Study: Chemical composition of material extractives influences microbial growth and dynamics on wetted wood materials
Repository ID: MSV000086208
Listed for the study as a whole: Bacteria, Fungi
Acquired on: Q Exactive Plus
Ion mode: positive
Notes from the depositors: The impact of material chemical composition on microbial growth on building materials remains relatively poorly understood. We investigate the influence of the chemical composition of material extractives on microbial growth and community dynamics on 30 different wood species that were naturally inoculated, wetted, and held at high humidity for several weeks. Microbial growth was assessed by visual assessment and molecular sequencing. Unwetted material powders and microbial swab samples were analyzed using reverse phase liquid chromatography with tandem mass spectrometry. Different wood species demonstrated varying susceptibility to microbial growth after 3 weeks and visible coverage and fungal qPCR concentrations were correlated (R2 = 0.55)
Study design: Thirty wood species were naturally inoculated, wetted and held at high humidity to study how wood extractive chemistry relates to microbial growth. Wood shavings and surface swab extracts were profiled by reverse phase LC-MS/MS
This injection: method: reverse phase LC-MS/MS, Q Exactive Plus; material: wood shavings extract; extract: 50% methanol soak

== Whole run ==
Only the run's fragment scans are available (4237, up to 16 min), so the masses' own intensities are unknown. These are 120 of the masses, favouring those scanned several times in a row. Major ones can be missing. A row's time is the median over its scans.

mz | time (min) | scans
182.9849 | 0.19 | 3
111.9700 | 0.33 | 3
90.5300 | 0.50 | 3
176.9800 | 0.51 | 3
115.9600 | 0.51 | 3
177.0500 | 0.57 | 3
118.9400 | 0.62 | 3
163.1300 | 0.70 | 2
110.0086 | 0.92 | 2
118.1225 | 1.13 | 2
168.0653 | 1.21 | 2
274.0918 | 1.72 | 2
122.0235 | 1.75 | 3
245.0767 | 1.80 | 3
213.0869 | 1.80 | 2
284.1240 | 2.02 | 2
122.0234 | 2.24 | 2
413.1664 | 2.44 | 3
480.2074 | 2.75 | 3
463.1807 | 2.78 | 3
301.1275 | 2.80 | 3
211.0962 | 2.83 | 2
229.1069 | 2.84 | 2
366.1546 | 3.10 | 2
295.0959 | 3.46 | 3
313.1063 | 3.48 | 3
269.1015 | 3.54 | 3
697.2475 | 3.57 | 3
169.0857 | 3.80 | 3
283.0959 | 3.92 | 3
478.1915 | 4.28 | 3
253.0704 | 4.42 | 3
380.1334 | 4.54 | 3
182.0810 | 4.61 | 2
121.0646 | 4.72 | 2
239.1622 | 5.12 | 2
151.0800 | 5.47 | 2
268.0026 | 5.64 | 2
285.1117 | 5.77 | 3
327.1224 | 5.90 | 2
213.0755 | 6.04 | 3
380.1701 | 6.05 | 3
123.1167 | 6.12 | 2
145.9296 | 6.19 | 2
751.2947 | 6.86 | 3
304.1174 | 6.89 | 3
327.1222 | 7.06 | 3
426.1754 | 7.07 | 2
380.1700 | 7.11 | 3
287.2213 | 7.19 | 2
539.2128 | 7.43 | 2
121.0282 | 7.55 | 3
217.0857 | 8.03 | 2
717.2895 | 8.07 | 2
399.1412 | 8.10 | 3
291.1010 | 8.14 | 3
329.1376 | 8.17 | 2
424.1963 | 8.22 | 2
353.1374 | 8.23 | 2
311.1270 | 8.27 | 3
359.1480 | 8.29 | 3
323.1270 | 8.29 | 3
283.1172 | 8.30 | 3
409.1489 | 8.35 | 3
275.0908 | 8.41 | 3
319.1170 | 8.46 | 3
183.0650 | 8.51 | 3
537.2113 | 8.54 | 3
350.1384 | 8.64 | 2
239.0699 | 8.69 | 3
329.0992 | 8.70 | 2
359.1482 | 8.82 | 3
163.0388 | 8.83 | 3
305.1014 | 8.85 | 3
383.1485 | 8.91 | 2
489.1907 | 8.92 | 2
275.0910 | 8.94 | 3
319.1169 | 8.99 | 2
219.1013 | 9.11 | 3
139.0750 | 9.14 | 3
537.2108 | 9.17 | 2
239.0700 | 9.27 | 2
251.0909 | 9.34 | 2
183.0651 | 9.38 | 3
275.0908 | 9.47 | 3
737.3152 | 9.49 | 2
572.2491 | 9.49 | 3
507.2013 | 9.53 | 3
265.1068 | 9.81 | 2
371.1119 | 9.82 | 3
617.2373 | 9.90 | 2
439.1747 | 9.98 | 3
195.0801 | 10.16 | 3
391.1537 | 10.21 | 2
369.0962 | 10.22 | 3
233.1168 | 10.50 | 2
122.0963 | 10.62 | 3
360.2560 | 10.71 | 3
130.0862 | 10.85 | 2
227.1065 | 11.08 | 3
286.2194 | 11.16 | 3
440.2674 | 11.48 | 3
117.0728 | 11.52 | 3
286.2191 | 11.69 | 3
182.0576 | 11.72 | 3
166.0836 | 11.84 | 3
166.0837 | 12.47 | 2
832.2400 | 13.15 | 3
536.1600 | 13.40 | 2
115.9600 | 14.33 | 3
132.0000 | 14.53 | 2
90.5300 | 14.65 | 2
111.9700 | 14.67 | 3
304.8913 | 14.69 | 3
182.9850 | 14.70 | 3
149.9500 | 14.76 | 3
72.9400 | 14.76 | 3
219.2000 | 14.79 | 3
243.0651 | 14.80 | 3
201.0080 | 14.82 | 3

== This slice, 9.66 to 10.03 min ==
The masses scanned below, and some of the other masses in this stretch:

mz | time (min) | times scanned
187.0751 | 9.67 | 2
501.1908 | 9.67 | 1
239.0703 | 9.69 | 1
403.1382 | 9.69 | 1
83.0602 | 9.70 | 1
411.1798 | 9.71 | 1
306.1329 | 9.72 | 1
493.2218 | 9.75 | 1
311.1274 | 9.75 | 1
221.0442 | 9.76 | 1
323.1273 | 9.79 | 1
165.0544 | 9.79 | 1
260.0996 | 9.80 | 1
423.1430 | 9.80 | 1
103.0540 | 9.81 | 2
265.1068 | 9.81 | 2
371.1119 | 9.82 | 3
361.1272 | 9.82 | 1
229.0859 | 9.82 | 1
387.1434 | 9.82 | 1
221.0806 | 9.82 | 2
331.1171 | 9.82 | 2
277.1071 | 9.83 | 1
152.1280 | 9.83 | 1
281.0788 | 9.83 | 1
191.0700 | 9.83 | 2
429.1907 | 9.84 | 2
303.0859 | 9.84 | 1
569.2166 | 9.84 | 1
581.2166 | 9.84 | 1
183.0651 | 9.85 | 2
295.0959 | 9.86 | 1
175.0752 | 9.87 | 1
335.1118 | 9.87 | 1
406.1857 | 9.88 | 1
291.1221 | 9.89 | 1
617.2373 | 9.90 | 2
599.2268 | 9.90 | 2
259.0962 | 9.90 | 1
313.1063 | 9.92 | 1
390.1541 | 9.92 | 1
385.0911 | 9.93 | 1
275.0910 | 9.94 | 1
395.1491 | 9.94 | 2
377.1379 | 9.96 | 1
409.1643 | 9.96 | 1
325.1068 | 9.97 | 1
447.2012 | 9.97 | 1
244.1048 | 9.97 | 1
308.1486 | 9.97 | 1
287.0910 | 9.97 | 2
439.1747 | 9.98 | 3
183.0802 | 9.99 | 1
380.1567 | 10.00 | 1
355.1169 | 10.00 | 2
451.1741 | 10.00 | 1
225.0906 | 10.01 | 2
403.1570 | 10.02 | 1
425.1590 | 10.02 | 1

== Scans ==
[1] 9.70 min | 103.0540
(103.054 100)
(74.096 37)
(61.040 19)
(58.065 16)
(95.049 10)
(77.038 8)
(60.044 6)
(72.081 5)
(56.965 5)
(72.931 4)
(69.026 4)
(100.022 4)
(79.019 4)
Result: Best ion formula, uncertain: C8H7+. Another ion of the same compound would help confirm this.

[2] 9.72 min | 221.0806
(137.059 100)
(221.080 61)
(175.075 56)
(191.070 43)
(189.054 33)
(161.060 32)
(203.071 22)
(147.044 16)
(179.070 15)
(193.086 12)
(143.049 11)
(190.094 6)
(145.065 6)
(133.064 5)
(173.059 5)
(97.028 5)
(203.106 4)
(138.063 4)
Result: Composition C12H13O4+; not identified further. Estimated probability 1.00.
Assigned peaks: 221.080 = C12H13O4+ precursor | 203.071 = C12H11O3+ (H2O lost) | 193.086 = C11H13O3+ (CO lost) | 191.070 = C11H11O3+ (CH2O lost) | 189.054 = C11H9O3+ (CH4O lost) | 179.070 = C10H11O3+ (C2H2O lost) | 175.075 = C11H11O2+ (CH2O2 lost) | 173.059 = C11H9O2+ (CH4O2 lost) | 161.060 = C10H9O2+ (C2H4O2 lost) | 147.044 = C9H7O2+ (C3H6O2 lost) | 145.065 = C10H9O+ (C2H4O3 lost) | 143.049 = C10H7O+ (C2H6O3 lost) | 137.059 = C8H9O2+ (C4H4O2 lost) | 133.064 = C9H9O+ (C3H4O3 lost) | 97.028 = C5H5O2+

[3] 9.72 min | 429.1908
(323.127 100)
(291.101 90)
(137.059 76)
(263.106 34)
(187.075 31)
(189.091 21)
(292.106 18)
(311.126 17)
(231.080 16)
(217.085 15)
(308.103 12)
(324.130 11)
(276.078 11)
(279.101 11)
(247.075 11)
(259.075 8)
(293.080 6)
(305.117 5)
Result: C24H29O7+; most likely C24H28O7 as [M+H]+. No structure assigned. Estimated probability 0.85.
Assigned peaks: 323.127 = C20H19O4+ | 311.126 = C19H19O4+ | 279.101 = C18H15O3+ | 263.106 = C18H15O2+ | 231.080 = C17H11O+ | 217.085 = C13H13O3+ | 189.091 = C12H13O2+ | 187.075 = C12H11O2+ | 137.059 = C8H9O2+

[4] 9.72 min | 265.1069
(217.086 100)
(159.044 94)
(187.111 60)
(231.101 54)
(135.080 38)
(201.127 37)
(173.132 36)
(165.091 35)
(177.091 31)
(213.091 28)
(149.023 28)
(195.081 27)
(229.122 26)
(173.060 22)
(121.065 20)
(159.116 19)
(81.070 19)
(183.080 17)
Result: Composition C14H17O5+; not identified further. Estimated probability 0.98.
Assigned peaks: 217.086 = C13H13O3+ (CH4O2 lost) | 187.111 = C13H15O+ (CH2O4 lost) | 183.080 = C13H11O+ | 177.091 = C11H13O2+ (C3H4O3 lost) | 173.060 = C11H9O2+ (C3H8O3 lost) | 165.091 = C10H13O2+ | 159.116 = C12H15+ | 159.044 = C10H7O2+ | 149.023 = C8H5O3+ | 135.080 = C9H11O+ | 121.065 = C8H9O+ | 81.070 = C6H9+

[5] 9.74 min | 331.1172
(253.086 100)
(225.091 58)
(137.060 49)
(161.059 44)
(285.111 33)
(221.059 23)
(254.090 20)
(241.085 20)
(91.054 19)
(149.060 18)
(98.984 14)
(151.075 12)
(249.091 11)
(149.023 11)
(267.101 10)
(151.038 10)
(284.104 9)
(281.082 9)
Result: C18H19O6+; most likely C18H18O6 as [M+H]+. No structure assigned. Estimated probability 0.95.
Possible structures for C18H18O6 [M+H]+ (probability): 0.34 Ficusal, COc1cc(C2Oc3c(OC)cc(C=O)cc3C2CO)ccc1O | 0.05 COc1cc(O)cc(C2Oc3c(OC)cc(C=O)cc3C2CO)c1 | 0.05 3,4-bis(4-hydroxy-3-methoxyphenyl)oxolan-2-one, COc1cc(C2COC(=O)C2c2ccc(O)c(OC)c2)ccc1O | 0.56 other
Assigned peaks: 285.111 = C17H17O4+ (CH2O2 lost) | 281.082 = C17H13O4+ | 267.101 = C17H15O3+ (CH2O2 + H2O lost) | 253.086 = C16H13O3+ (C2H6O3 lost) | 249.091 = C17H13O2+ | 241.085 = C15H13O3+ (C3H6O3 lost) | 225.091 = C15H13O2+ | 221.059 = C15H9O2+ | 161.059 = C10H9O2+ | 151.075 = C9H11O2+ | 151.038 = C8H7O3+ | 149.060 = C9H9O2+ | 149.023 = C8H5O3+ | 137.060 = C8H9O2+ | 91.054 = C7H7+

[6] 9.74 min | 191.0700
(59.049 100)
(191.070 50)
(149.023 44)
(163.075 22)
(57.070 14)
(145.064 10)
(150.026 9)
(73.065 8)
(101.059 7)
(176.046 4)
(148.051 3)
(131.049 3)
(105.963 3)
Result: Composition C11H11O3+; not identified further. Estimated probability 0.97.
Assigned peaks: 191.070 = C11H11O3+ precursor | 163.075 = C10H11O2+ (CO lost) | 149.023 = C8H5O3+ (C3H6 lost) | 145.064 = C10H9O+ (CH2O2 lost) | 59.049 = C3H7O+

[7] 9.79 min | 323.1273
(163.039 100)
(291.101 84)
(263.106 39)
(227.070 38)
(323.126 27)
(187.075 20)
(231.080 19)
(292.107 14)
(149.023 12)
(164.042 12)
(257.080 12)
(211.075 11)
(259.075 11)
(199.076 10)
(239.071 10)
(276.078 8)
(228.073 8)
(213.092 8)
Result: Best ion formula, uncertain: C20H19O4+. Estimated probability 0.73.
Assigned peaks: 323.126 = C20H19O4+ precursor | 291.101 = C19H15O3+ (CH4O lost) | 263.106 = C18H15O2+ (C2H4O2 lost) | 259.075 = C18H11O2+ | 257.080 = C15H13O4+ (C5H6 lost) | 239.071 = C15H11O3+ (C5H8O lost) | 231.080 = C17H11O+ (C3H8O3 lost) | 227.070 = C14H11O3+ (C6H8O lost) | 213.092 = C14H13O2+ | 211.075 = C14H11O2+ | 199.076 = C13H11O2+ | 187.075 = C12H11O2+ | 163.039 = C9H7O3+ | 149.023 = C8H5O3+

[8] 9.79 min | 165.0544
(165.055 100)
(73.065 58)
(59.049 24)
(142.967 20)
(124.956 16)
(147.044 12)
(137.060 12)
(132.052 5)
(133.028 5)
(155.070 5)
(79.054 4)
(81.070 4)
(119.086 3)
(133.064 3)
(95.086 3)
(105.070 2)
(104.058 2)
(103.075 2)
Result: Composition C9H9O3+; not identified further.

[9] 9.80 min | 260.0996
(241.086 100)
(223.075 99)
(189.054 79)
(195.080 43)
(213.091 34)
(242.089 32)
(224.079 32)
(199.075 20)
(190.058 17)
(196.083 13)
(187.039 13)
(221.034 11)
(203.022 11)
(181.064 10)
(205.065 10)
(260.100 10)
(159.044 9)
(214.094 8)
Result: Probably not a sample metabolite as such: calcium adduct ion, CaC10H22NO2S+. Estimated probability 0.81.

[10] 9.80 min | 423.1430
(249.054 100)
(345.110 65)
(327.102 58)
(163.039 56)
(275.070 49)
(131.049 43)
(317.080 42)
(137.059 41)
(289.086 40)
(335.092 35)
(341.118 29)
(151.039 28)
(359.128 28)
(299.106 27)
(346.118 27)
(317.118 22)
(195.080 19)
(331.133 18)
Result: Best ion formula, uncertain: C24H23O7+. Estimated probability 0.59.
Assigned peaks: 359.128 = C23H19O4+ (CH2O2 + H2O lost) | 345.110 = C22H17O4+ (C2H6O3 lost) | 341.118 = C23H17O3+ | 335.092 = C20H15O5+ (C4H8O2 lost) | 331.133 = C22H19O3+ (C2H4O4 lost) | 327.102 = C22H15O3+ | 317.118 = C21H17O3+ | 317.080 = C20H13O4+ | 299.106 = C21H15O2+ | 289.086 = C19H13O3+ | 275.070 = C18H11O3+ | 249.054 = C16H9O3+ | 195.080 = C14H11O+ | 163.039 = C9H7O3+ | 151.039 = C8H7O3+ | 137.059 = C8H9O2+ | 131.049 = C9H7O+

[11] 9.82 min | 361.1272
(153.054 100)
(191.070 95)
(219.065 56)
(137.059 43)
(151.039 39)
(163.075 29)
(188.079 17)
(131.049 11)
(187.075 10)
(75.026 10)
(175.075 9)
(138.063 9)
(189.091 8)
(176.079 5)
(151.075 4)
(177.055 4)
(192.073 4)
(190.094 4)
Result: C19H21O7+; most likely C19H20O7 as [M+H]+. No structure assigned. Estimated probability 0.83.
Assigned peaks: 219.065 = C12H11O4+ | 191.070 = C11H11O3+ | 189.091 = C12H13O2+ | 187.075 = C12H11O2+ | 177.055 = C10H9O3+ | 175.075 = C11H11O2+ | 163.075 = C10H11O2+ | 153.054 = C8H9O3+ | 151.075 = C9H11O2+ | 151.039 = C8H7O3+ | 137.059 = C8H9O2+ | 131.049 = C9H7O+

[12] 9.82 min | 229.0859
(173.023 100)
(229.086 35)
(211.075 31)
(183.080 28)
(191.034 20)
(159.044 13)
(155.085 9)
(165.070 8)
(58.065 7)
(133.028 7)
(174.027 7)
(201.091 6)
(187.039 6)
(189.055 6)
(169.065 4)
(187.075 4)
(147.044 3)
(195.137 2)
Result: Composition C14H13O3+; not identified further. Estimated probability 0.99.
Assigned peaks: 229.086 = C14H13O3+ precursor | 211.075 = C14H11O2+ (H2O lost) | 201.091 = C13H13O2+ (CO lost) | 189.055 = C11H9O3+ (C3H4 lost) | 187.075 = C12H11O2+ (C2H2O lost) | 187.039 = C11H7O3+ (C3H6 lost) | 183.080 = C13H11O+ (CH2O2 lost) | 169.065 = C12H9O+ (C2H4O2 lost) | 165.070 = C13H9+ (CH2O2 + H2O lost) | 159.044 = C10H7O2+ (C4H6O lost) | 155.085 = C12H11+ (C2H2O3 lost) | 133.028 = C8H5O2+ (C6H8O lost)

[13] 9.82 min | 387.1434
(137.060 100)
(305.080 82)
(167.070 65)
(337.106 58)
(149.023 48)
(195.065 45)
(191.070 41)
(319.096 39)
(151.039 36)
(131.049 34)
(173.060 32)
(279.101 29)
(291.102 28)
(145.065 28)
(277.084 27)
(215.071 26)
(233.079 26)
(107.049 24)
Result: Composition C21H23O7+; not identified further. Estimated probability 1.00.
Assigned peaks: 337.106 = C20H17O5+ | 319.096 = C20H15O4+ | 305.080 = C19H13O4+ | 291.102 = C19H15O3+ | 279.101 = C18H15O3+ | 277.084 = C18H13O3+ | 233.079 = C13H13O4+ | 215.071 = C13H11O3+ | 195.065 = C10H11O4+ | 191.070 = C11H11O3+ | 173.060 = C11H9O2+ | 167.070 = C9H11O3+ | 151.039 = C8H7O3+ | 149.023 = C8H5O3+ | 145.065 = C10H9O+ | 137.060 = C8H9O2+ | 131.049 = C9H7O+ | 107.049 = C7H7O+

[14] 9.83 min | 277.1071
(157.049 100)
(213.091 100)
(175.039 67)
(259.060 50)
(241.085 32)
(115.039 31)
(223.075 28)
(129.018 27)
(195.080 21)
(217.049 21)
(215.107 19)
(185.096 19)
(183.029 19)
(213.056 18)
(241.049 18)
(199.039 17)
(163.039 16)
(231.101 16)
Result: C15H17O5+; most likely C15H16O5 as [M+H]+. No structure assigned. Estimated probability 0.92.
Assigned peaks: 241.085 = C15H13O3+ (2 H2O lost) | 231.101 = C14H15O3+ (CH2O2 lost) | 223.075 = C15H11O2+ (3 H2O lost) | 217.049 = C12H9O4+ (C3H8O lost) | 215.107 = C14H15O2+ (CH2O3 lost) | 213.091 = C14H13O2+ (CH2O2 + H2O lost) | 199.039 = C12H7O3+ | 195.080 = C14H11O+ | 185.096 = C13H13O+ (C2H4O4 lost) | 183.029 = C8H7O5+ (C7H10 lost) | 175.039 = C10H7O3+ | 163.039 = C9H7O3+ | 157.049 = C7H9O4+ | 129.018 = C5H5O4+ | 115.039 = C5H7O3+

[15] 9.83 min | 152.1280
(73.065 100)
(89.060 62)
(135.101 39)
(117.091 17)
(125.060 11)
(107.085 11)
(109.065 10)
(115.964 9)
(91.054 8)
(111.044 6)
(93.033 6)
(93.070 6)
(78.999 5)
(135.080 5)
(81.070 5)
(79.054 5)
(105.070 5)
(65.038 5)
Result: C6H18NO3+; most likely C6H14O3 as [M+NH4]+. No structure assigned. Estimated probability 0.98. Class: Organooxygen compounds.
Possible structures for C6H14O3 [M+NH4]+ (probability): 0.62 2-(2-Ethoxyethoxy)ethanol, CCOCCOCCO | 0.38 other
Assigned peaks: 135.101 = C6H15O3+ (NH3 lost) | 117.091 = C6H13O2+ (H2O + NH3 lost) | 89.060 = C4H9O2+ | 81.070 = C6H9+ | 73.065 = C4H9O+ | 65.038 = C5H5+

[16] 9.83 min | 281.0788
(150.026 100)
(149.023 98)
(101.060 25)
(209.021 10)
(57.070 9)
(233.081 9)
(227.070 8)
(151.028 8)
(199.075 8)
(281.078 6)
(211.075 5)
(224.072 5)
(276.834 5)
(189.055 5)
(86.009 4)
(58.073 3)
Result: Best ion formula, uncertain: C15H14NaO4+. Another ion of the same compound would help confirm this. Estimated probability 0.88.
Assigned peaks: 281.078 = C15H14NaO4+ precursor | 233.081 = C13H13O4+ (C2HNa lost) | 227.070 = C14H11O3+ (CH3NaO lost) | 211.075 = C14H11O2+ (CH3NaO2 lost) | 209.021 = C11H6NaO3+ (C4H8O lost) | 199.075 = C13H11O2+ (C2H3NaO2 lost) | 189.055 = C11H9O3+ (C4H5NaO lost) | 149.023 = C8H5O3+ | 101.060 = C5H9O2+ | 57.070 = C4H9+

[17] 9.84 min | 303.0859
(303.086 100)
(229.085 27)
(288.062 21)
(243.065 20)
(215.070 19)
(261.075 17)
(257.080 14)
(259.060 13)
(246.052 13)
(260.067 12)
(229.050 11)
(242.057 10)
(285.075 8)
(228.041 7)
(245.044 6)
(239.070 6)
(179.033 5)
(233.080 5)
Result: C16H15O6+; most likely C16H14O6 as [M+H]+. No structure assigned. Estimated probability 0.84.
Assigned peaks: 303.086 = C16H15O6+ precursor | 285.075 = C16H13O5+ (H2O lost) | 261.075 = C14H13O5+ (C2H2O lost) | 259.060 = C14H11O5+ (C2H4O lost) | 257.080 = C15H13O4+ (CH2O2 lost) | 245.044 = C13H9O5+ (C3H6O lost) | 243.065 = C14H11O4+ (C2H4O2 lost) | 239.070 = C15H11O3+ (CH2O2 + H2O lost) | 233.080 = C13H13O4+ (C3H2O2 lost) | 229.085 = C14H13O3+ (C2H2O3 lost) | 229.050 = C13H9O4+ (C3H6O2 lost) | 215.070 = C13H11O3+ (C3H4O3 lost) | 179.033 = C9H7O4+

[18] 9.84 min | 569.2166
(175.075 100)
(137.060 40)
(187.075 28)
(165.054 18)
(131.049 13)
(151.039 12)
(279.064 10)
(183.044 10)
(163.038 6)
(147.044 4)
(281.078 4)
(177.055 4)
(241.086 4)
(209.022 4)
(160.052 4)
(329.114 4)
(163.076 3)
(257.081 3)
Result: Candidate ion formulas, none certain: C34H33O8+ 0.17.

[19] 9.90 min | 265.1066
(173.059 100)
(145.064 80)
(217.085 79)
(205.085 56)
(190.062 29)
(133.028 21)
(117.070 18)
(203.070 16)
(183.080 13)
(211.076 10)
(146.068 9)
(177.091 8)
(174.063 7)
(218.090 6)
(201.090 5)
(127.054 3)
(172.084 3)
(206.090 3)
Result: Composition C14H17O5+; not identified further. Estimated probability 1.00.
Possible structures for C14H16O5 [M+H]+ (probability): 0.11 COC(=O)C=CC=Cc1cc(OC)c(O)c(OC)c1 | 0.89 other
Assigned peaks: 217.085 = C13H13O3+ (CH4O2 lost) | 211.076 = C14H11O2+ (3 H2O lost) | 205.085 = C12H13O3+ (C2H4O2 lost) | 203.070 = C12H11O3+ (C2H6O2 lost) | 201.090 = C13H13O2+ (CH2O2 + H2O lost) | 183.080 = C13H11O+ | 177.091 = C11H13O2+ (C3H4O3 lost) | 173.059 = C11H9O2+ (C3H8O3 lost) | 145.064 = C10H9O+ | 133.028 = C8H5O2+ | 117.070 = C9H9+

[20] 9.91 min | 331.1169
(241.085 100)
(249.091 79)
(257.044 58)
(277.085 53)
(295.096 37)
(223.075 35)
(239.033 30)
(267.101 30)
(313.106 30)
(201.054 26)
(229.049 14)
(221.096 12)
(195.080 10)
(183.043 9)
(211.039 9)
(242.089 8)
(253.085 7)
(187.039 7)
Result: C18H19O6+; most likely C18H18O6 as [M+H]+. No structure assigned. Estimated probability 0.94.
Possible structures for C18H18O6 [M+H]+ (probability): 0.08 Deoxyfrenolicin, CCCC1OC(CC(=O)O)CC2=C1C(=O)c1c(O)cccc1C2=O | 0.05 CC1CC(=O)C2(O)C3C(=O)c4cccc(O)c4OC3C=CC2(O)C1 | 0.87 other
Assigned peaks: 313.106 = C18H17O5+ (H2O lost) | 295.096 = C18H15O4+ (2 H2O lost) | 277.085 = C18H13O3+ (3 H2O lost) | 267.101 = C17H15O3+ (CH2O2 + H2O lost) | 257.044 = C14H9O5+ (C4H10O lost) | 253.085 = C16H13O3+ (C2H6O3 lost) | 249.091 = C17H13O2+ | 241.085 = C15H13O3+ (C3H6O3 lost) | 229.049 = C13H9O4+ | 223.075 = C15H11O2+ | 221.096 = C16H13O+ | 211.039 = C13H7O3+ | 201.054 = C12H9O3+ | 195.080 = C14H11O+ | 187.039 = C11H7O3+ | 183.043 = C12H7O2+

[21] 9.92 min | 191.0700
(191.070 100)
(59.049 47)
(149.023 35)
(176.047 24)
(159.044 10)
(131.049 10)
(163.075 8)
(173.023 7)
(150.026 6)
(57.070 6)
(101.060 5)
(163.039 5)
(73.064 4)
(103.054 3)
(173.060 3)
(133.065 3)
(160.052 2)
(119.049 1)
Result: Composition C11H11O3+; not identified further. Estimated probability 0.97.
Assigned peaks: 191.070 = C11H11O3+ precursor | 173.060 = C11H9O2+ (H2O lost) | 163.075 = C10H11O2+ (CO lost) | 163.039 = C9H7O3+ (C2H4 lost) | 159.044 = C10H7O2+ (CH4O lost) | 149.023 = C8H5O3+ (C3H6 lost) | 133.065 = C9H9O+ (C2H2O2 lost) | 131.049 = C9H7O+ (C2H4O2 lost) | 103.054 = C8H7+ (C3H4O3 lost) | 59.049 = C3H7O+

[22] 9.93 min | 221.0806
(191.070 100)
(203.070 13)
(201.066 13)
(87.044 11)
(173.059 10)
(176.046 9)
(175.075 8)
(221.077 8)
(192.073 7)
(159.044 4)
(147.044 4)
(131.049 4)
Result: Composition C12H13O4+; not identified further. Estimated probability 1.00.
Assigned peaks: 203.070 = C12H11O3+ (H2O lost) | 191.070 = C11H11O3+ (CH2O lost) | 175.075 = C11H11O2+ (CH2O2 lost) | 173.059 = C11H9O2+ (CH4O2 lost) | 87.044 = C4H7O2+

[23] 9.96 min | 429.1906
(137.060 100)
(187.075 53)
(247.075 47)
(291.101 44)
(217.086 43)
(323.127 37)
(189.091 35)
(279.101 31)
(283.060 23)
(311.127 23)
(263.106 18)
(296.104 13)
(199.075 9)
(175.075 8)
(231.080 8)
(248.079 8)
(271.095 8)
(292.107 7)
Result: C24H29O7+; most likely C24H28O7 as [M+H]+. No structure assigned. Estimated probability 0.84.
Assigned peaks: 323.127 = C20H19O4+ | 311.127 = C19H19O4+ | 283.060 = C16H11O5+ | 279.101 = C18H15O3+ | 271.095 = C16H15O4+ | 263.106 = C18H15O2+ | 231.080 = C17H11O+ | 217.086 = C13H13O3+ | 199.075 = C13H11O2+ | 189.091 = C12H13O2+ | 187.075 = C12H11O2+ | 175.075 = C11H11O2+ | 137.060 = C8H9O2+

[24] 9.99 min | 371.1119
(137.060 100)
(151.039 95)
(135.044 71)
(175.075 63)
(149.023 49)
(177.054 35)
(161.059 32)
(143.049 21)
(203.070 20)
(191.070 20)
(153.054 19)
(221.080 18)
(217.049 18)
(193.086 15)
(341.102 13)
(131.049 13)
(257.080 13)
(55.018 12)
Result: C20H19O7+; most likely C20H18O7 as [M+H]+. No structure assigned. Estimated probability 0.87.
Assigned peaks: 341.102 = C19H17O6+ (CH2O lost) | 257.080 = C15H13O4+ | 221.080 = C12H13O4+ | 217.049 = C12H9O4+ | 203.070 = C12H11O3+ | 193.086 = C11H13O3+ | 191.070 = C11H11O3+ | 177.054 = C10H9O3+ | 175.075 = C11H11O2+ | 161.059 = C10H9O2+ | 153.054 = C8H9O3+ | 151.039 = C8H7O3+ | 149.023 = C8H5O3+ | 143.049 = C10H7O+ | 137.060 = C8H9O2+ | 135.044 = C8H7O2+ | 131.049 = C9H7O+ | 55.018 = C3H3O+

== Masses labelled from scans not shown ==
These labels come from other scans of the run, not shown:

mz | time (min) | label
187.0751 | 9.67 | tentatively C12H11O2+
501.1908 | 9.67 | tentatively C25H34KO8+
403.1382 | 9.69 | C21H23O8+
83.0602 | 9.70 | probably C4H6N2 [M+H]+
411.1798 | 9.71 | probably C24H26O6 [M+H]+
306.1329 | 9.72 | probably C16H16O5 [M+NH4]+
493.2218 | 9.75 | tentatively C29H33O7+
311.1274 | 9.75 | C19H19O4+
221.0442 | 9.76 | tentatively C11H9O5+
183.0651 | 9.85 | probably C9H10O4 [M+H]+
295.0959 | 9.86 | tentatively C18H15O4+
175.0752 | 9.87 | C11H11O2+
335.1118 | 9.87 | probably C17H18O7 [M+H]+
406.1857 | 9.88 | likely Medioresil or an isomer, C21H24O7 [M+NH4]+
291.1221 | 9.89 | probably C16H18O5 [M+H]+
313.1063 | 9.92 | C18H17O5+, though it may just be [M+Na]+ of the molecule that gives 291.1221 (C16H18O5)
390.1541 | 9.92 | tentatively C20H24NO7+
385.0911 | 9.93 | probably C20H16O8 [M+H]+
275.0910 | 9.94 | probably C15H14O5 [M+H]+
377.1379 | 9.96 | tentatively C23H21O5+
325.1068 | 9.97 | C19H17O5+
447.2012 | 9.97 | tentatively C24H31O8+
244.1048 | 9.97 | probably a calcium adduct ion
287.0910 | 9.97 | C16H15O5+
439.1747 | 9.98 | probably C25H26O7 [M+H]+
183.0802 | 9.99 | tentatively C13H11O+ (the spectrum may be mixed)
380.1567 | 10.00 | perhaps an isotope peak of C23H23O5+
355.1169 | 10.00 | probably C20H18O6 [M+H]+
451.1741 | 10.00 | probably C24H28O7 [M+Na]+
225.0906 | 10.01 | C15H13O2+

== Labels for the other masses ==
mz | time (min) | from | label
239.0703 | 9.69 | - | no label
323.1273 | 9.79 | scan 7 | tentatively C20H19O4+
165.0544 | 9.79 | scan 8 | probably C9H9O3+
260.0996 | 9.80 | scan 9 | probably a calcium adduct ion
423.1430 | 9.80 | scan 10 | tentatively C24H23O7+
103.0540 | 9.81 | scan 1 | tentatively C8H7+
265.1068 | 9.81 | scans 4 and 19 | C14H17O5+
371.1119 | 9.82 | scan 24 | probably C20H18O7 [M+H]+
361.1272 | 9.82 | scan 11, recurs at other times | probably C19H20O7 [M+H]+ (perhaps background, or a peak's tail)
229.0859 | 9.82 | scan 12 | C14H13O3+
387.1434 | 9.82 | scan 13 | C21H23O7+
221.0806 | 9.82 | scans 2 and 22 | C12H13O4+
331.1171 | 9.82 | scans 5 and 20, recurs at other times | probably C18H18O6 [M+H]+ (perhaps background, or a peak's tail)
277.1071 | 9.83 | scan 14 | probably C15H16O5 [M+H]+
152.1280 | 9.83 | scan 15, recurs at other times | probably C6H14O3 [M+NH4]+ (perhaps background, or a peak's tail)
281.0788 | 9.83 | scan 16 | tentatively C15H14NaO4+
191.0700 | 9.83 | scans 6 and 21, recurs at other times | C11H11O3+ (perhaps background, or a peak's tail)
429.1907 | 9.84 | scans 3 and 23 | probably C24H28O7 [M+H]+
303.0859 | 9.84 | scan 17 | probably C16H14O6 [M+H]+
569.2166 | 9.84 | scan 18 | no label
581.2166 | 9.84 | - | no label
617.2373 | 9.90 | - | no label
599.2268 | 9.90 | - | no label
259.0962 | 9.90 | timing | probably [M+H-H2O]+ of the molecule that gives 277.1071 (C15H16O5)
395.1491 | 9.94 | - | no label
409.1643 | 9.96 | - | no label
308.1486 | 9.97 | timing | probably [M+NH4]+ of the molecule that gives 291.1221 (C16H18O5)
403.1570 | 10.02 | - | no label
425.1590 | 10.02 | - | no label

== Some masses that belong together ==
- At 9.83 min, 2 masses probably come from one molecule, C15H16O5: 277.1071 [M+H]+ and 259.0962 [M+H-H2O]+.
- At 9.89 min, 2 masses probably come from one molecule, C16H18O5: 291.1221 [M+H]+ and 308.1486 [M+NH4]+.